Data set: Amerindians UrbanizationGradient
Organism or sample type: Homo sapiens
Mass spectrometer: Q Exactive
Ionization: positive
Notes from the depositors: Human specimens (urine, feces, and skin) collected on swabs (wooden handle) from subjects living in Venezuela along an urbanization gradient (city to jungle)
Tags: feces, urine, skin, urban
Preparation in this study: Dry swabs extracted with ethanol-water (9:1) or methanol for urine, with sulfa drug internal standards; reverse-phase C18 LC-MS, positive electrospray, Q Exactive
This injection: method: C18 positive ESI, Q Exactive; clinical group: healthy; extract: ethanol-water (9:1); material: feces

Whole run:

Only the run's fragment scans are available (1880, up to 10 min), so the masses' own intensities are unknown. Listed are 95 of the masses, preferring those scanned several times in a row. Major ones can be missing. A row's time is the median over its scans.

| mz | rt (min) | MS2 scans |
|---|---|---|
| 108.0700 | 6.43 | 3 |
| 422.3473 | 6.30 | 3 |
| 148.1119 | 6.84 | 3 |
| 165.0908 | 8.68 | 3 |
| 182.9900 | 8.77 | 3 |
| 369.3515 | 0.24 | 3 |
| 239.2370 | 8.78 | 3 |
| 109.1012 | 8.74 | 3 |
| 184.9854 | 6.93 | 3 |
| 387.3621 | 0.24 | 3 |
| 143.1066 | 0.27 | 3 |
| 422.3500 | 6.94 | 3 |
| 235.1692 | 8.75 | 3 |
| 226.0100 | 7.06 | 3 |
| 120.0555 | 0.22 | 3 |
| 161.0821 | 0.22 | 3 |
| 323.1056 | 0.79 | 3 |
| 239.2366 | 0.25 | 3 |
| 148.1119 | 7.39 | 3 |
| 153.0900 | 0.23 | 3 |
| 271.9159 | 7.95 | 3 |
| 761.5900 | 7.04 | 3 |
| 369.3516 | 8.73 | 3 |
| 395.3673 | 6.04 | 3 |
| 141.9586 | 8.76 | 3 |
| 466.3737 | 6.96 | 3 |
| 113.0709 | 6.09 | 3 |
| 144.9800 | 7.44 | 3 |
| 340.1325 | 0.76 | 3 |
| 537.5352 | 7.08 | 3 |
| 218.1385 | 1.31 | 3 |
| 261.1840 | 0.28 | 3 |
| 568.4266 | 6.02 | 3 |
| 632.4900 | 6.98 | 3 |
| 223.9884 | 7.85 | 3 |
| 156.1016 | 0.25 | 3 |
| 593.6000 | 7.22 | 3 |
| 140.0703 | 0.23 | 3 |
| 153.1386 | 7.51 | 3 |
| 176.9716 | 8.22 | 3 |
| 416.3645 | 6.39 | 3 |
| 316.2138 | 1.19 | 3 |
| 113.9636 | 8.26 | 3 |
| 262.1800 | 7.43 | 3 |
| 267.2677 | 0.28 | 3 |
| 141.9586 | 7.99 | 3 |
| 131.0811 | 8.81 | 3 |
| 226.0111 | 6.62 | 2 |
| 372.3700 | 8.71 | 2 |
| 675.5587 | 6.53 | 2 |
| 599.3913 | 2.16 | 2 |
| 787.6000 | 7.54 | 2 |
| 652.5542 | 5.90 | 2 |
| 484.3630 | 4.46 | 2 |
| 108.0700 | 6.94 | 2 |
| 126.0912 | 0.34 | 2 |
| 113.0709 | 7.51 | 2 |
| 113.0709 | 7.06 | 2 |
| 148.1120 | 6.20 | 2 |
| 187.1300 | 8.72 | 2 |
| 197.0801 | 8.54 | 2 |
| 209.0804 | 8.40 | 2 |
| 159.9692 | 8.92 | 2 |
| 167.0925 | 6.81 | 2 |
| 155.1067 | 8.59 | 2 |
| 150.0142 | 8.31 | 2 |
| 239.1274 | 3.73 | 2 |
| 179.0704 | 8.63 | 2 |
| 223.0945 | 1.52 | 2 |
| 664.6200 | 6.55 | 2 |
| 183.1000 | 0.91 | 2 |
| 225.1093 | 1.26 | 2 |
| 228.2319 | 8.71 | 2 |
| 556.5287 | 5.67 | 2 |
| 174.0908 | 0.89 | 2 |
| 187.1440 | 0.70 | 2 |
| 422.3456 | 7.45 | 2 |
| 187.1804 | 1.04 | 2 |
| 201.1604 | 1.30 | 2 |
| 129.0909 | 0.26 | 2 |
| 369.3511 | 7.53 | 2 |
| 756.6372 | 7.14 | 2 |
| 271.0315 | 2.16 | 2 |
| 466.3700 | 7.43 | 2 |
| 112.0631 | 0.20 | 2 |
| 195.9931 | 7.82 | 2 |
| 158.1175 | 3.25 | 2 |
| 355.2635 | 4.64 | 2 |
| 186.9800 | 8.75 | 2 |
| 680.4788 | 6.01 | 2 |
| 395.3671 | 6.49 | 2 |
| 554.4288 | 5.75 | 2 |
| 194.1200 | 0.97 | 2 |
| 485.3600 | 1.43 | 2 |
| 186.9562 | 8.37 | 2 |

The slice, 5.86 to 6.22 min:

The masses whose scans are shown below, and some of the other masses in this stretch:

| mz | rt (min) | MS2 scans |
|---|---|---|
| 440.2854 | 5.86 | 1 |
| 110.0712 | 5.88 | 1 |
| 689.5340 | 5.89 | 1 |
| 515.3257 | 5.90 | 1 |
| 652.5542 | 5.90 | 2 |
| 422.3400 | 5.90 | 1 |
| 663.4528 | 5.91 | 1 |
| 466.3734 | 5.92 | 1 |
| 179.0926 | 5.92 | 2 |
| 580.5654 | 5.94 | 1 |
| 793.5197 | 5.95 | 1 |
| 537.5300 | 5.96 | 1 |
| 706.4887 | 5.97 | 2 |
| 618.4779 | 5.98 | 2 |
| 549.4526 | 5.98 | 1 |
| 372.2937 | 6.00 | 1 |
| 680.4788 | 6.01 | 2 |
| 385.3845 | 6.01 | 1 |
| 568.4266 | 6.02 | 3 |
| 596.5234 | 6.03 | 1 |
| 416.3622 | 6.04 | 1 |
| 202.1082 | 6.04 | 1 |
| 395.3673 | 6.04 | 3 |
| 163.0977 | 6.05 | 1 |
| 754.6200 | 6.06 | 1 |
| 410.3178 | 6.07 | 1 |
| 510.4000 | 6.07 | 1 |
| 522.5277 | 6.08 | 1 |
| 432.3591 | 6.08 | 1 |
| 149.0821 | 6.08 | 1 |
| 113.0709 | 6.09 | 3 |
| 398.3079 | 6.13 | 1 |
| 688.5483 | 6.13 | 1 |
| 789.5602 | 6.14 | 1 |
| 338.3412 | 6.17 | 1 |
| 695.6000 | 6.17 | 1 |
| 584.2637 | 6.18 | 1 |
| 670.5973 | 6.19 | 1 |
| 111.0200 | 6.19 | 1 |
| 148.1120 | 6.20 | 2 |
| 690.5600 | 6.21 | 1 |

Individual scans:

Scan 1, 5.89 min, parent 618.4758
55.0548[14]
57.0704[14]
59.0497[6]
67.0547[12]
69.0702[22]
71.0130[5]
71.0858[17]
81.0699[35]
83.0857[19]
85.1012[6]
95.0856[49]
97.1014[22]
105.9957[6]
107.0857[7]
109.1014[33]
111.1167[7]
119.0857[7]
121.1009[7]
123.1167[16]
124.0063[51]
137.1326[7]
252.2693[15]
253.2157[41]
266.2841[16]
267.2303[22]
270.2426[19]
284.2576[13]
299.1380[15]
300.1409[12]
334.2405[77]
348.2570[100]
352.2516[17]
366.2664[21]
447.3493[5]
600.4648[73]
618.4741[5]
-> Best formula C34H67NO6S as [M+H]+; not identified further.
Fragment ions:
  55.0548 C4H7+
  57.0704 C4H9+
  59.0497 C3H7O+
  67.0547 C5H7+
  69.0702 C5H9+
  71.0130 C3H3O2+
  71.0858 C5H11+
  81.0699 C6H9+
  83.0857 C6H11+
  85.1012 C6H13+
  95.0856 C7H11+
  97.1014 C7H13+
  105.9957 C2H4NO2S+
  107.0857 C8H11+
  109.1014 C8H13+
  111.1167 C8H15+
  119.0857 C9H11+
  121.1009 C9H13+
  123.1167 C9H15+
  124.0063 C2H6NO3S+
  137.1326 C10H17+
  252.2693 C17H34N+
  253.2157 C16H29O2+
  266.2841 C18H36N+
  270.2426 C16H32NO2+
  284.2576 C17H34NO2+
  334.2405 C17H36NO3S+
  348.2570 C18H38NO3S+
  352.2516 C17H38NO4S+
  366.2664 C18H40NO4S+
  447.3493 C25H51O4S+ loss of C9H17NO2
  600.4648 C34H66NO5S+ loss of H2O
  618.4741 C34H68NO6S+ (precursor)

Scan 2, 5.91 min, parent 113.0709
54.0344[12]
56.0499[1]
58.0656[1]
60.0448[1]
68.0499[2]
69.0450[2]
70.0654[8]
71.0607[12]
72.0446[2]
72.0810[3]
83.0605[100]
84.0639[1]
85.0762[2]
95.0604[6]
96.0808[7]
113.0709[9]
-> C5H9N2O+; most likely C5H8N2O as [M+H]+. No structure assigned.
Fragment ions:
  54.0344 C3H4N+ loss of C2H5NO
  70.0654 C4H8N+ loss of HNCO
  71.0607 C3H7N2+ loss of C2H2O
  83.0605 C4H7N2+ loss of CH2O
  95.0604 C5H7N2+ loss of H2O
  113.0709 C5H9N2O+ (precursor)

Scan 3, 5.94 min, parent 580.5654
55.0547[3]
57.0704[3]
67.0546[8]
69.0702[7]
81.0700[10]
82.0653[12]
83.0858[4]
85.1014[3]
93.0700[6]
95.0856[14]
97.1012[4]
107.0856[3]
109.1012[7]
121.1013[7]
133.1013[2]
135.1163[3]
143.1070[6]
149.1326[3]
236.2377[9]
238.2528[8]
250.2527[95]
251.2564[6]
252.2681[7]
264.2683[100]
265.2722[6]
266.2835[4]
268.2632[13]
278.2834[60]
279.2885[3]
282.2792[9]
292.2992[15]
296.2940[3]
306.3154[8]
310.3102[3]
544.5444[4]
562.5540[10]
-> [M+H]+ of Cer 37:1;O2, C37H73NO3 (rule-based lipid annotation). Only the total of carbons and double bonds is known.
Fragment ions:
  67.0546 C5H7+
  69.0702 C5H9+
  81.0700 C6H9+
  82.0653 C5H8N+
  93.0700 C7H9+
  95.0856 C7H11+
  109.1012 C8H13+
  121.1013 C9H13+
  143.1070 C8H15O2+
  236.2377 C16H30N+
  238.2528 C16H32N+
  250.2527 C17H32N+
  252.2681 C17H34N+
  264.2683 C18H34N+
  268.2632 C17H34NO+
  278.2834 C19H36N+
  282.2792 C18H36NO+
  292.2992 C20H38N+
  306.3154 C21H40N+
  562.5540 C37H72NO2+ loss of H2O

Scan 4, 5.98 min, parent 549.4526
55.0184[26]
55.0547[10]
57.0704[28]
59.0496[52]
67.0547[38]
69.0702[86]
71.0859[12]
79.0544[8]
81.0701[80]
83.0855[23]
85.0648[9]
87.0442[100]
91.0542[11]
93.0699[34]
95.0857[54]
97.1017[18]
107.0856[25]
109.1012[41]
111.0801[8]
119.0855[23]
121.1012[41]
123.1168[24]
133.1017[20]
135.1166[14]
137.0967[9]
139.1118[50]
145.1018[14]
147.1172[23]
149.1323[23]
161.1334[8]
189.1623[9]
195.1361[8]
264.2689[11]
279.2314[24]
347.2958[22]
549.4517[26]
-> C34H61O5+; most likely C34H60O5 as [M+H]+. No structure assigned.
Fragment ions:
  55.0184 C3H3O+
  55.0547 C4H7+
  57.0704 C4H9+
  59.0496 C3H7O+
  67.0547 C5H7+
  69.0702 C5H9+
  71.0859 C5H11+
  79.0544 C6H7+
  81.0701 C6H9+
  83.0855 C6H11+
  85.0648 C5H9O+
  87.0442 C4H7O2+
  91.0542 C7H7+
  93.0699 C7H9+
  95.0857 C7H11+
  97.1017 C7H13+
  107.0856 C8H11+
  109.1012 C8H13+
  111.0801 C7H11O+
  119.0855 C9H11+
  121.1012 C9H13+
  123.1168 C9H15+
  133.1017 C10H13+
  135.1166 C10H15+
  137.0967 C9H13O+
  139.1118 C9H15O+
  145.1018 C11H13+
  147.1172 C11H15+
  149.1323 C11H17+
  161.1334 C12H17+
  279.2314 C18H31O2+
  347.2958 C23H39O2+
  549.4517 C34H61O5+ (precursor)

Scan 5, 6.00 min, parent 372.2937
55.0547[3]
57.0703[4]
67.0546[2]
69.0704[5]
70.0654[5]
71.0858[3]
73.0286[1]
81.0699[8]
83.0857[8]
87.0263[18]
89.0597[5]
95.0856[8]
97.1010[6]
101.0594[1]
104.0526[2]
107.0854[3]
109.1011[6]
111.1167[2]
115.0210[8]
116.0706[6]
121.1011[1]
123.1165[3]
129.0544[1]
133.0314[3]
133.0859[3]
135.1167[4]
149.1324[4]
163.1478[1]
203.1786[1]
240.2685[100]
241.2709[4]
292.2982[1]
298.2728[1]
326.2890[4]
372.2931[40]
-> C21H42NO2S+; most likely C21H41NO2S as [M+H]+. No structure assigned. Class: Carboxylic acids and derivatives. A better scan would help confirm this.
Fragment ions:
  57.0703 C4H9+
  69.0704 C5H9+
  70.0654 C4H8N+
  81.0699 C6H9+
  83.0857 C6H11+
  87.0263 C4H7S+
  95.0856 C7H11+
  97.1010 C7H13+
  109.1011 C8H13+
  115.0210 C5H7OS+
  116.0706 C5H10NO2+
  135.1167 C10H15+
  240.2685 C16H34N+ loss of C5H8O2S
  372.2931 C21H42NO2S+ (precursor)
Chance of each structure for C21H41NO2S [M+H]+:
  CCCCCCCCCCCCCCCCCC1NC(C(=O)O)CS1 (in silico) 0.15
  other 0.85

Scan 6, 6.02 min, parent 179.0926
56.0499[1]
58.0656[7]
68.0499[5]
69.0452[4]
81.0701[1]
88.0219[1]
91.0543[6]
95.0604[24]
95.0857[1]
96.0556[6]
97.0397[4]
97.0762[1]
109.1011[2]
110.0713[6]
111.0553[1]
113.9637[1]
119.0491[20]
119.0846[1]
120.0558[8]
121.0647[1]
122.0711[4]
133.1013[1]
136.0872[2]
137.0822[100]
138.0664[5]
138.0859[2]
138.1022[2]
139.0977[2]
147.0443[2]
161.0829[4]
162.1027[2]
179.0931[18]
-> Composition C8H11N4O+; not identified further.
Fragment ions:
  58.0656 C3H8N+ loss of C5H3N3O
  68.0499 C4H6N+ loss of C4H5N3O
  95.0604 C5H7N2+ loss of C3H4N2O
  96.0556 C4H6N3+ loss of C4H5NO
  110.0713 C5H8N3+ loss of C3H3NO
  120.0558 C6H6N3+ loss of C2H5NO
  137.0822 C6H9N4+ loss of C2H2O
  138.0664 C6H8N3O+ loss of C2H3N
  179.0931 C8H11N4O+ (precursor)

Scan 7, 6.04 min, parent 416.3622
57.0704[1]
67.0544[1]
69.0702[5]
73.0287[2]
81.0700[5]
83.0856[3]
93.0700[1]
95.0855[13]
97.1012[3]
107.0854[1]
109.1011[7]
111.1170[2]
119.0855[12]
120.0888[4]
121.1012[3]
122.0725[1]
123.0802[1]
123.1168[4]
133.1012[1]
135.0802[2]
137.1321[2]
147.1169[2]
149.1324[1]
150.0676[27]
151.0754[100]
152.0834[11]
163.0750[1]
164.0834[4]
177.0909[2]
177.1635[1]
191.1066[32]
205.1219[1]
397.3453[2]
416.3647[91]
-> By mass alone: 119.0855 C9H11+, 109.1011 C8H13+, 95.0855 C7H11+.

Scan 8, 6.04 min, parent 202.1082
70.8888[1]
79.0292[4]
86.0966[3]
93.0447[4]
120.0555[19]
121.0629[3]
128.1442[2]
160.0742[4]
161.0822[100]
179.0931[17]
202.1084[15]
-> Composition C10H12N5+; not identified further.
Fragment ions:
  79.0292 C4H3N2+ loss of C6H9N3
  93.0447 C5H5N2+ loss of C5H7N3
  120.0555 C6H6N3+ loss of C4H6N2
  161.0822 C8H9N4+ loss of C2H3N
  202.1084 C10H12N5+ (precursor)

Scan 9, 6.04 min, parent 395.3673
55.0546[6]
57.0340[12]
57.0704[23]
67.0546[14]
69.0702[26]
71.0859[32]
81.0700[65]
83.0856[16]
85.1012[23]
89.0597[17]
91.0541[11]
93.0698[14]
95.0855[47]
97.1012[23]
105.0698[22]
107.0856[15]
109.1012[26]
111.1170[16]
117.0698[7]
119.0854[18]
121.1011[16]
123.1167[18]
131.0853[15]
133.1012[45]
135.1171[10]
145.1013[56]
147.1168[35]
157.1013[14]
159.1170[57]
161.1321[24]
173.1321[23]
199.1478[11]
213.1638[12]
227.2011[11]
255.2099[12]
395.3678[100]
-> C29H47+; most likely C29H50O2 as [M+H-2H2O]+. No structure assigned. Class: Steroids and steroid derivatives.
Fragment ions:
  55.0546 C4H7+
  57.0704 C4H9+
  67.0546 C5H7+
  69.0702 C5H9+
  71.0859 C5H11+
  81.0700 C6H9+
  83.0856 C6H11+
  85.1012 C6H13+
  91.0541 C7H7+
  93.0698 C7H9+
  95.0855 C7H11+
  97.1012 C7H13+
  105.0698 C8H9+
  107.0856 C8H11+
  109.1012 C8H13+
  111.1170 C8H15+
  117.0698 C9H9+
  119.0854 C9H11+
  121.1011 C9H13+
  123.1167 C9H15+
  131.0853 C10H11+
  133.1012 C10H13+
  135.1171 C10H15+
  145.1013 C11H13+
  147.1168 C11H15+
  157.1013 C12H13+
  159.1170 C12H15+
  161.1321 C12H17+
  173.1321 C13H17+
  199.1478 C15H19+ loss of C14H28
  213.1638 C16H21+ loss of C13H26
  255.2099 C19H27+ loss of C10H20
  395.3678 C29H47+ (precursor)

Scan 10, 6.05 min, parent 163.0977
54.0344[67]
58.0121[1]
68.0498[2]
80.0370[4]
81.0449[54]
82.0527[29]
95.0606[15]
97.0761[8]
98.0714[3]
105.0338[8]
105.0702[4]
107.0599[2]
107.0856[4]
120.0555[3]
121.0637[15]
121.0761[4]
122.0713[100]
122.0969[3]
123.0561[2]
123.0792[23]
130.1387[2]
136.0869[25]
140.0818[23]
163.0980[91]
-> Composition C8H11N4+; not identified further.
Fragment ions:
  54.0344 C3H4N+ loss of C5H7N3
  81.0449 C4H5N2+ loss of C4H6N2
  95.0606 C5H7N2+ loss of C3H4N2
  97.0761 C5H9N2+ loss of C3H2N2
  121.0637 C6H7N3+•
  122.0713 C6H8N3+ loss of C2H3N
  123.0792 C6H9N3+•
  136.0869 C7H10N3+ loss of HCN
  163.0980 C8H11N4+ (precursor)

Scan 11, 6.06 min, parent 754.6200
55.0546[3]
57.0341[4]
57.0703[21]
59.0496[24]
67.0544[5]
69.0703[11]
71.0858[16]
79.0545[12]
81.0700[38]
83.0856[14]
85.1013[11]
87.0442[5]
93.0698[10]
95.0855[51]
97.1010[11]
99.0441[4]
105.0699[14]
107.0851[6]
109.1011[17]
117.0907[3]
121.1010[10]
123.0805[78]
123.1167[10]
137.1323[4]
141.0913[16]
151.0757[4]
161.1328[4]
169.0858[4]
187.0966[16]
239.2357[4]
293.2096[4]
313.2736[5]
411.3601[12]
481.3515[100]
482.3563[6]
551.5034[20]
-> Tentative formulas, best first: C44H84NO8+ 0.84. Top candidate: [M+H]+ of C44H83NO8. If C44H84NO8+: peaks explained: 551.5034 C35H67O4+, 481.3515 C28H49O6+, 411.3601 C29H47O+, 313.2736 C19H37O3+, 187.0966 C9H15O4+, 169.0858 C9H13O3+, 151.0757 C9H11O2+, 141.0913 C8H13O2+, 137.1323 C10H17+, 123.1167 C9H15+, 123.0805 C8H11O+, 121.1010 C9H13+, 109.1011 C8H13+, 107.0851 C8H11+, 105.0699 C8H9+, 97.1010 C7H13+, 95.0855 C7H11+, 93.0698 C7H9+, 87.0442 C4H7O2+, 85.1013 C6H13+, 83.0856 C6H11+, 81.0700 C6H9+, 79.0545 C6H7+, 71.0858 C5H11+, 69.0703 C5H9+, 67.0544 C5H7+, 59.0496 C3H7O+, 57.0703 C4H9+.

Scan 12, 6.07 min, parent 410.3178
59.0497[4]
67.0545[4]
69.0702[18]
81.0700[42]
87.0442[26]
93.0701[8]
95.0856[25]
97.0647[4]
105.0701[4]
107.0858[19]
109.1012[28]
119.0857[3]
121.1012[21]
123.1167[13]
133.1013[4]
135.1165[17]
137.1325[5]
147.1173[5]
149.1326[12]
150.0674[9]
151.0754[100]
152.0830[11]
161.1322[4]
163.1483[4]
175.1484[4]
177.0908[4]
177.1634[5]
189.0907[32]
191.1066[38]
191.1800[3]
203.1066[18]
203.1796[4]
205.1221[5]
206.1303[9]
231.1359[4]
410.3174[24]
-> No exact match. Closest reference: delta-Tocotrienol, CC(C)=CCCC(C)=CCCC(C)=CCCC1(C)CCc2cc(O)cc(C)c2O1 ([M]+ 396.3023), shifted by +14.0157 (+CH2). Ion formula C28H42O2+. Likely change: one more CH2 (methylated form or homolog). The formula is firmer than the structure.
Fragment ions:
  69.0702 C5H9+
  81.0700 C6H9+
  93.0701 C7H9+
  95.0856 C7H11+
  107.0858 C8H11+
  109.1012 C8H13+
  121.1012 C9H13+
  123.1167 C9H15+
  135.1165 C10H15+
  137.1325 C10H17+
  149.1326 C11H17+
  151.0754 C9H11O2+
  152.0830 C9H12O2+•
  163.1483 C12H19+
  177.0908 C11H13O2+
  189.0907 C12H13O2+
  191.1066 C12H15O2+
  203.1066 C13H15O2+
  410.3174 C28H42O2+ (precursor)

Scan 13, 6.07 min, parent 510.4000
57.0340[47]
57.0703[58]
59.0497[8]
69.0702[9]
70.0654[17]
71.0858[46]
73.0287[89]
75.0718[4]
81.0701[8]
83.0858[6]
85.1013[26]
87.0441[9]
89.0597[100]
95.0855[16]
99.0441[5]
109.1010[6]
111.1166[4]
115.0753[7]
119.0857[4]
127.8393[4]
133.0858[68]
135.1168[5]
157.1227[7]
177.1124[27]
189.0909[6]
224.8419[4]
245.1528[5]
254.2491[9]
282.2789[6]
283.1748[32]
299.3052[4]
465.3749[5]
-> C26H56NO8+; most likely C26H52O8 as [M+NH4]+. No structure assigned.
Fragment ions:
  57.0340 C3H5O+
  57.0703 C4H9+
  59.0497 C3H7O+
  69.0702 C5H9+
  71.0858 C5H11+
  73.0287 C3H5O2+
  81.0701 C6H9+
  83.0858 C6H11+
  85.1013 C6H13+
  87.0441 C4H7O2+
  89.0597 C4H9O2+
  95.0855 C7H11+
  99.0441 C5H7O2+
  109.1010 C8H13+
  111.1166 C8H15+
  115.0753 C6H11O2+
  119.0857 C9H11+
  133.0858 C6H13O3+
  135.1168 C10H15+
  157.1227 C9H17O2+
  177.1124 C8H17O4+
  189.0909 C12H13O2+
  245.1528 C16H21O2+
  254.2491 C16H32NO+
  283.1748 C12H27O7+

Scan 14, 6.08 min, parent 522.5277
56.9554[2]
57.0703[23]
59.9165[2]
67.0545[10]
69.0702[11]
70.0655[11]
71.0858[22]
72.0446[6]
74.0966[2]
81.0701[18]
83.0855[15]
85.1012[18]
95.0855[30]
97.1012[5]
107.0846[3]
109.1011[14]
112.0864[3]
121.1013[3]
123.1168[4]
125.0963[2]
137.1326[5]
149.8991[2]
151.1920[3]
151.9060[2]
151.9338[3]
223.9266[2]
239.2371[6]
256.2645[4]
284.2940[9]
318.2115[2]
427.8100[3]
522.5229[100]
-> C34H68NO2+; most likely C34H67NO2 as [M+H]+. No structure assigned.
Fragment ions:
  57.0703 C4H9+
  67.0545 C5H7+
  69.0702 C5H9+
  70.0655 C4H8N+
  71.0858 C5H11+
  72.0446 C3H6NO+
  74.0966 C4H12N+
  81.0701 C6H9+
  83.0855 C6H11+
  85.1012 C6H13+
  95.0855 C7H11+
  97.1012 C7H13+
  107.0846 C8H11+
  109.1011 C8H13+
  121.1013 C9H13+
  123.1168 C9H15+
  125.0963 C8H13O+
  137.1326 C10H17+
  239.2371 C16H31O+
  256.2645 C16H34NO+
  284.2940 C18H38NO+
  522.5229 C34H68NO2+ (precursor)

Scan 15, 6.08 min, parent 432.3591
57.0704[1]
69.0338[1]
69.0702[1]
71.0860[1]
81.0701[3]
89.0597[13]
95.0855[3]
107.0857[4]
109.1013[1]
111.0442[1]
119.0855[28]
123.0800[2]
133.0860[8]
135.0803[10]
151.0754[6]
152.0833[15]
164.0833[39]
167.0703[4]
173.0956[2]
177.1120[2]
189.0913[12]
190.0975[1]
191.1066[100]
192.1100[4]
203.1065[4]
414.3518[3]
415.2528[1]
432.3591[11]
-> By mass alone: 133.0860 C6H13O3+, 119.0855 C9H11+, 89.0597 C4H9O2+. Tentative formulas, best first: C26H46N3O2+ 0.40; C24H51NO3P+ 0.18.

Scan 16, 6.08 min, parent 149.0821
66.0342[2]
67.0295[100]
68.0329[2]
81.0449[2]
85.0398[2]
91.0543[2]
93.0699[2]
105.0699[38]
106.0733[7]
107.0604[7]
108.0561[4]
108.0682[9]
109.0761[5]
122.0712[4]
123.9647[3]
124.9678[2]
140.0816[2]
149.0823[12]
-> Composition C7H9N4+; not identified further.
Fragment ions:
  67.0295 C3H3N2+ loss of C4H6N2
  107.0604 C6H7N2+ loss of CH2N2
  108.0561 C5H6N3+ loss of C2H3N
  109.0761 C6H9N2+ loss of CN2
  149.0823 C7H9N4+ (precursor)
Chance of each structure for C7H8N4 [M+H]+:
  (2,6-dimethylpyrimidin-4-yl)cyanamide, Cc1cc(NC#N)nc(C)n1 0.44
  (4,6-Dimethylpyrimidin-2-yl)cyanamide, Cc1cc(C)nc(NC#N)n1 0.12
  5,7-dimethyl-[1,2,4]triazolo[1,5-a]pyrimidine, Cc1cc(C)n2ncnc2n1 0.09
  other 0.35

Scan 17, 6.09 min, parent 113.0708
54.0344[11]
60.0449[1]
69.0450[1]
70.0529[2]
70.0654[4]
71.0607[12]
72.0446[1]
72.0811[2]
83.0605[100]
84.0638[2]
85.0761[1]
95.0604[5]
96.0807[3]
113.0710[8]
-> Composition C5H9N2O+; not identified further.
Fragment ions:
  54.0344 C3H4N+ loss of C2H5NO
  70.0654 C4H8N+ loss of HNCO
  71.0607 C3H7N2+ loss of C2H2O
  83.0605 C4H7N2+ loss of CH2O
  95.0604 C5H7N2+ loss of H2O
  113.0710 C5H9N2O+ (precursor)
Chance of each structure for C5H8N2O [M+H]+:
  2H-pyrimidin-1-ylmethanol, OCN1C=CC=NC1 0.24
  N#CCCN1COC1 (in silico) 0.03
  other 0.73

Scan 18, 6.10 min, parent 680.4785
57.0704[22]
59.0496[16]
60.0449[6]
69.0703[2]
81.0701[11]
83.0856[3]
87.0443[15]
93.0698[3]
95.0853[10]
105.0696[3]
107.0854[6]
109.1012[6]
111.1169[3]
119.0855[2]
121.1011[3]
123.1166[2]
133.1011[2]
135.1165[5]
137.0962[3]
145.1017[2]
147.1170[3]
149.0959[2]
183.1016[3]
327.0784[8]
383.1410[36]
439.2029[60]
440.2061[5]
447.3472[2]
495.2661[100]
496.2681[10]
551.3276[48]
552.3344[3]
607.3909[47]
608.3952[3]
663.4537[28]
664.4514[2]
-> [M+NH4]+ of C42H63O4P, probably Tris(2,4-di-tert-butylphenyl)phosphate, CC(C)(C)c1ccc(OP(=O)(Oc2ccc(C(C)(C)C)cc2C(C)(C)C)Oc2ccc(C(C)(C)C)cc2C(C)(C)C)c(C(C)(C)C)c1.
Fragment ions:
  57.0704 C4H9+ from *C(C)(C)C
  59.0496 C3H7O+
  81.0701 C6H9+
  95.0853 C7H11+
  107.0854 C8H11+
  109.1012 C8H13+
  135.1165 C10H15+
  327.0784 C18H16O4P+
  383.1410 C22H24O4P+
  439.2029 C26H32O4P+
  495.2661 C30H40O4P+ loss of C12H27N
  551.3276 C34H48O4P+ loss of C8H19N
  607.3909 C38H56O4P+ loss of C4H11N
  663.4537 C42H64O4P+ loss of NH3
Chance of each structure for C42H63O4P [M+NH4]+:
  Tris(2,4-di-tert-butylphenyl)phosphate, CC(C)(C)c1ccc(OP(=O)(Oc2ccc(C(C)(C)C)cc2C(C)(C)C)Oc2ccc(C(C)(C)C)cc2C(C)(C)C)c(C(C)(C)C)c1 0.83
  other 0.17

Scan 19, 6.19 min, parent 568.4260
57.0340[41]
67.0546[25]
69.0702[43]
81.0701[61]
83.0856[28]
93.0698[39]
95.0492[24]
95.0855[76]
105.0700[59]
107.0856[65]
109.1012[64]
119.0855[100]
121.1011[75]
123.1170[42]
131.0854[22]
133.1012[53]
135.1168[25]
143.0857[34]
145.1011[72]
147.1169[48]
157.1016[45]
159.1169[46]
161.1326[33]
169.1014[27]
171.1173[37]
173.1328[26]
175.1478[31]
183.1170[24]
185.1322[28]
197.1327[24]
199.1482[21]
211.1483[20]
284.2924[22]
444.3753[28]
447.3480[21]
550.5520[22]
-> By mass alone: 173.1328 C13H17+, 171.1173 C13H15+, 169.1014 C13H13+, 161.1326 C12H17+, 159.1169 C12H15+, 157.1016 C12H13+, 147.1169 C11H15+, 145.1011 C11H13+, 143.0857 C11H11+, 135.1168 C10H15+, 133.1012 C10H13+, 131.0854 C10H11+, 123.1170 C9H15+, 121.1011 C9H13+, 119.0855 C9H11+, 109.1012 C8H13+, 107.0856 C8H11+, 105.0700 C8H9+, 95.0855 C7H11+, 95.0492 C6H7O+, 93.0698 C7H9+, 83.0856 C6H11+, 81.0701 C6H9+, 69.0702 C5H9+, 67.0546 C5H7+, 57.0340 C3H5O+. Tentative formulas, best first: C38H54N3O+ 0.16.

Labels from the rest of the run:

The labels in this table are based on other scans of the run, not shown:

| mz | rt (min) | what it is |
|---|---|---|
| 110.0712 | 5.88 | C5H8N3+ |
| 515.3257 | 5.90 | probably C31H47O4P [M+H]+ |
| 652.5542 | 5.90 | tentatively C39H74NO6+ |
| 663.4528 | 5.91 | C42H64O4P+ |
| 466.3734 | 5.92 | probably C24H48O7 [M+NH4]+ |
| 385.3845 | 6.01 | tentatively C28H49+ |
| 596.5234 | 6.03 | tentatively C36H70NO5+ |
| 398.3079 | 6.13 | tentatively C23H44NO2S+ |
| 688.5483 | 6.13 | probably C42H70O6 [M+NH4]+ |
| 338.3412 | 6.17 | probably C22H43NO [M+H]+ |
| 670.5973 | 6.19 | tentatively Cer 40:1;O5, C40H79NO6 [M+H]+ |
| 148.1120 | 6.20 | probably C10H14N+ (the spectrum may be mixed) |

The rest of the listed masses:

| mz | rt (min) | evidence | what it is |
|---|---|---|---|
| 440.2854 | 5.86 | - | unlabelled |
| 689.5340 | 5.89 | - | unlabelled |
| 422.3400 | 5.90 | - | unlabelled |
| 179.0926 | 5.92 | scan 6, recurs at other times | C8H11N4O+ (perhaps background, or a peak's tail) |
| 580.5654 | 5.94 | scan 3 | Cer 37:1;O2, C37H73NO3 [M+H]+ |
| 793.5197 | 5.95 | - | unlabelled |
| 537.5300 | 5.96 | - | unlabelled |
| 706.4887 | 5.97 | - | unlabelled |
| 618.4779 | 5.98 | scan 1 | probably C34H67NO6S [M+H]+ |
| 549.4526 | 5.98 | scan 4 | probably C34H60O5 [M+H]+ |
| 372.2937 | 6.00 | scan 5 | probably C21H41NO2S [M+H]+ |
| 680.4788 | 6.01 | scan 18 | likely Tris(2,4-di-tert-butylphenyl)phosphate, C42H63O4P [M+NH4]+, usually a lab contaminant |
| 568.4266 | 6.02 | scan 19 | unlabelled |
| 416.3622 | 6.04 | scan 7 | unlabelled |
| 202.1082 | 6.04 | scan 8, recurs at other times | C10H12N5+ (perhaps background, or a peak's tail) |
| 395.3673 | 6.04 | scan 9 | probably C29H50O2 [M+H-2H2O]+ |
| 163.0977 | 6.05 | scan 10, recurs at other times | C8H11N4+ (perhaps background, or a peak's tail) |
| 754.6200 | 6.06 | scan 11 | unlabelled |
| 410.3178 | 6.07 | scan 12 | C28H42O2+ |
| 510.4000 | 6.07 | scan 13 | probably C26H52O8 [M+NH4]+ |
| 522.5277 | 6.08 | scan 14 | probably C34H67NO2 [M+H]+ |
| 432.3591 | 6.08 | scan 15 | unlabelled |
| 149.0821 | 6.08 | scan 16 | C7H9N4+ |
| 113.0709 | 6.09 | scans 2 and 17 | probably C5H8N2O [M+H]+ |
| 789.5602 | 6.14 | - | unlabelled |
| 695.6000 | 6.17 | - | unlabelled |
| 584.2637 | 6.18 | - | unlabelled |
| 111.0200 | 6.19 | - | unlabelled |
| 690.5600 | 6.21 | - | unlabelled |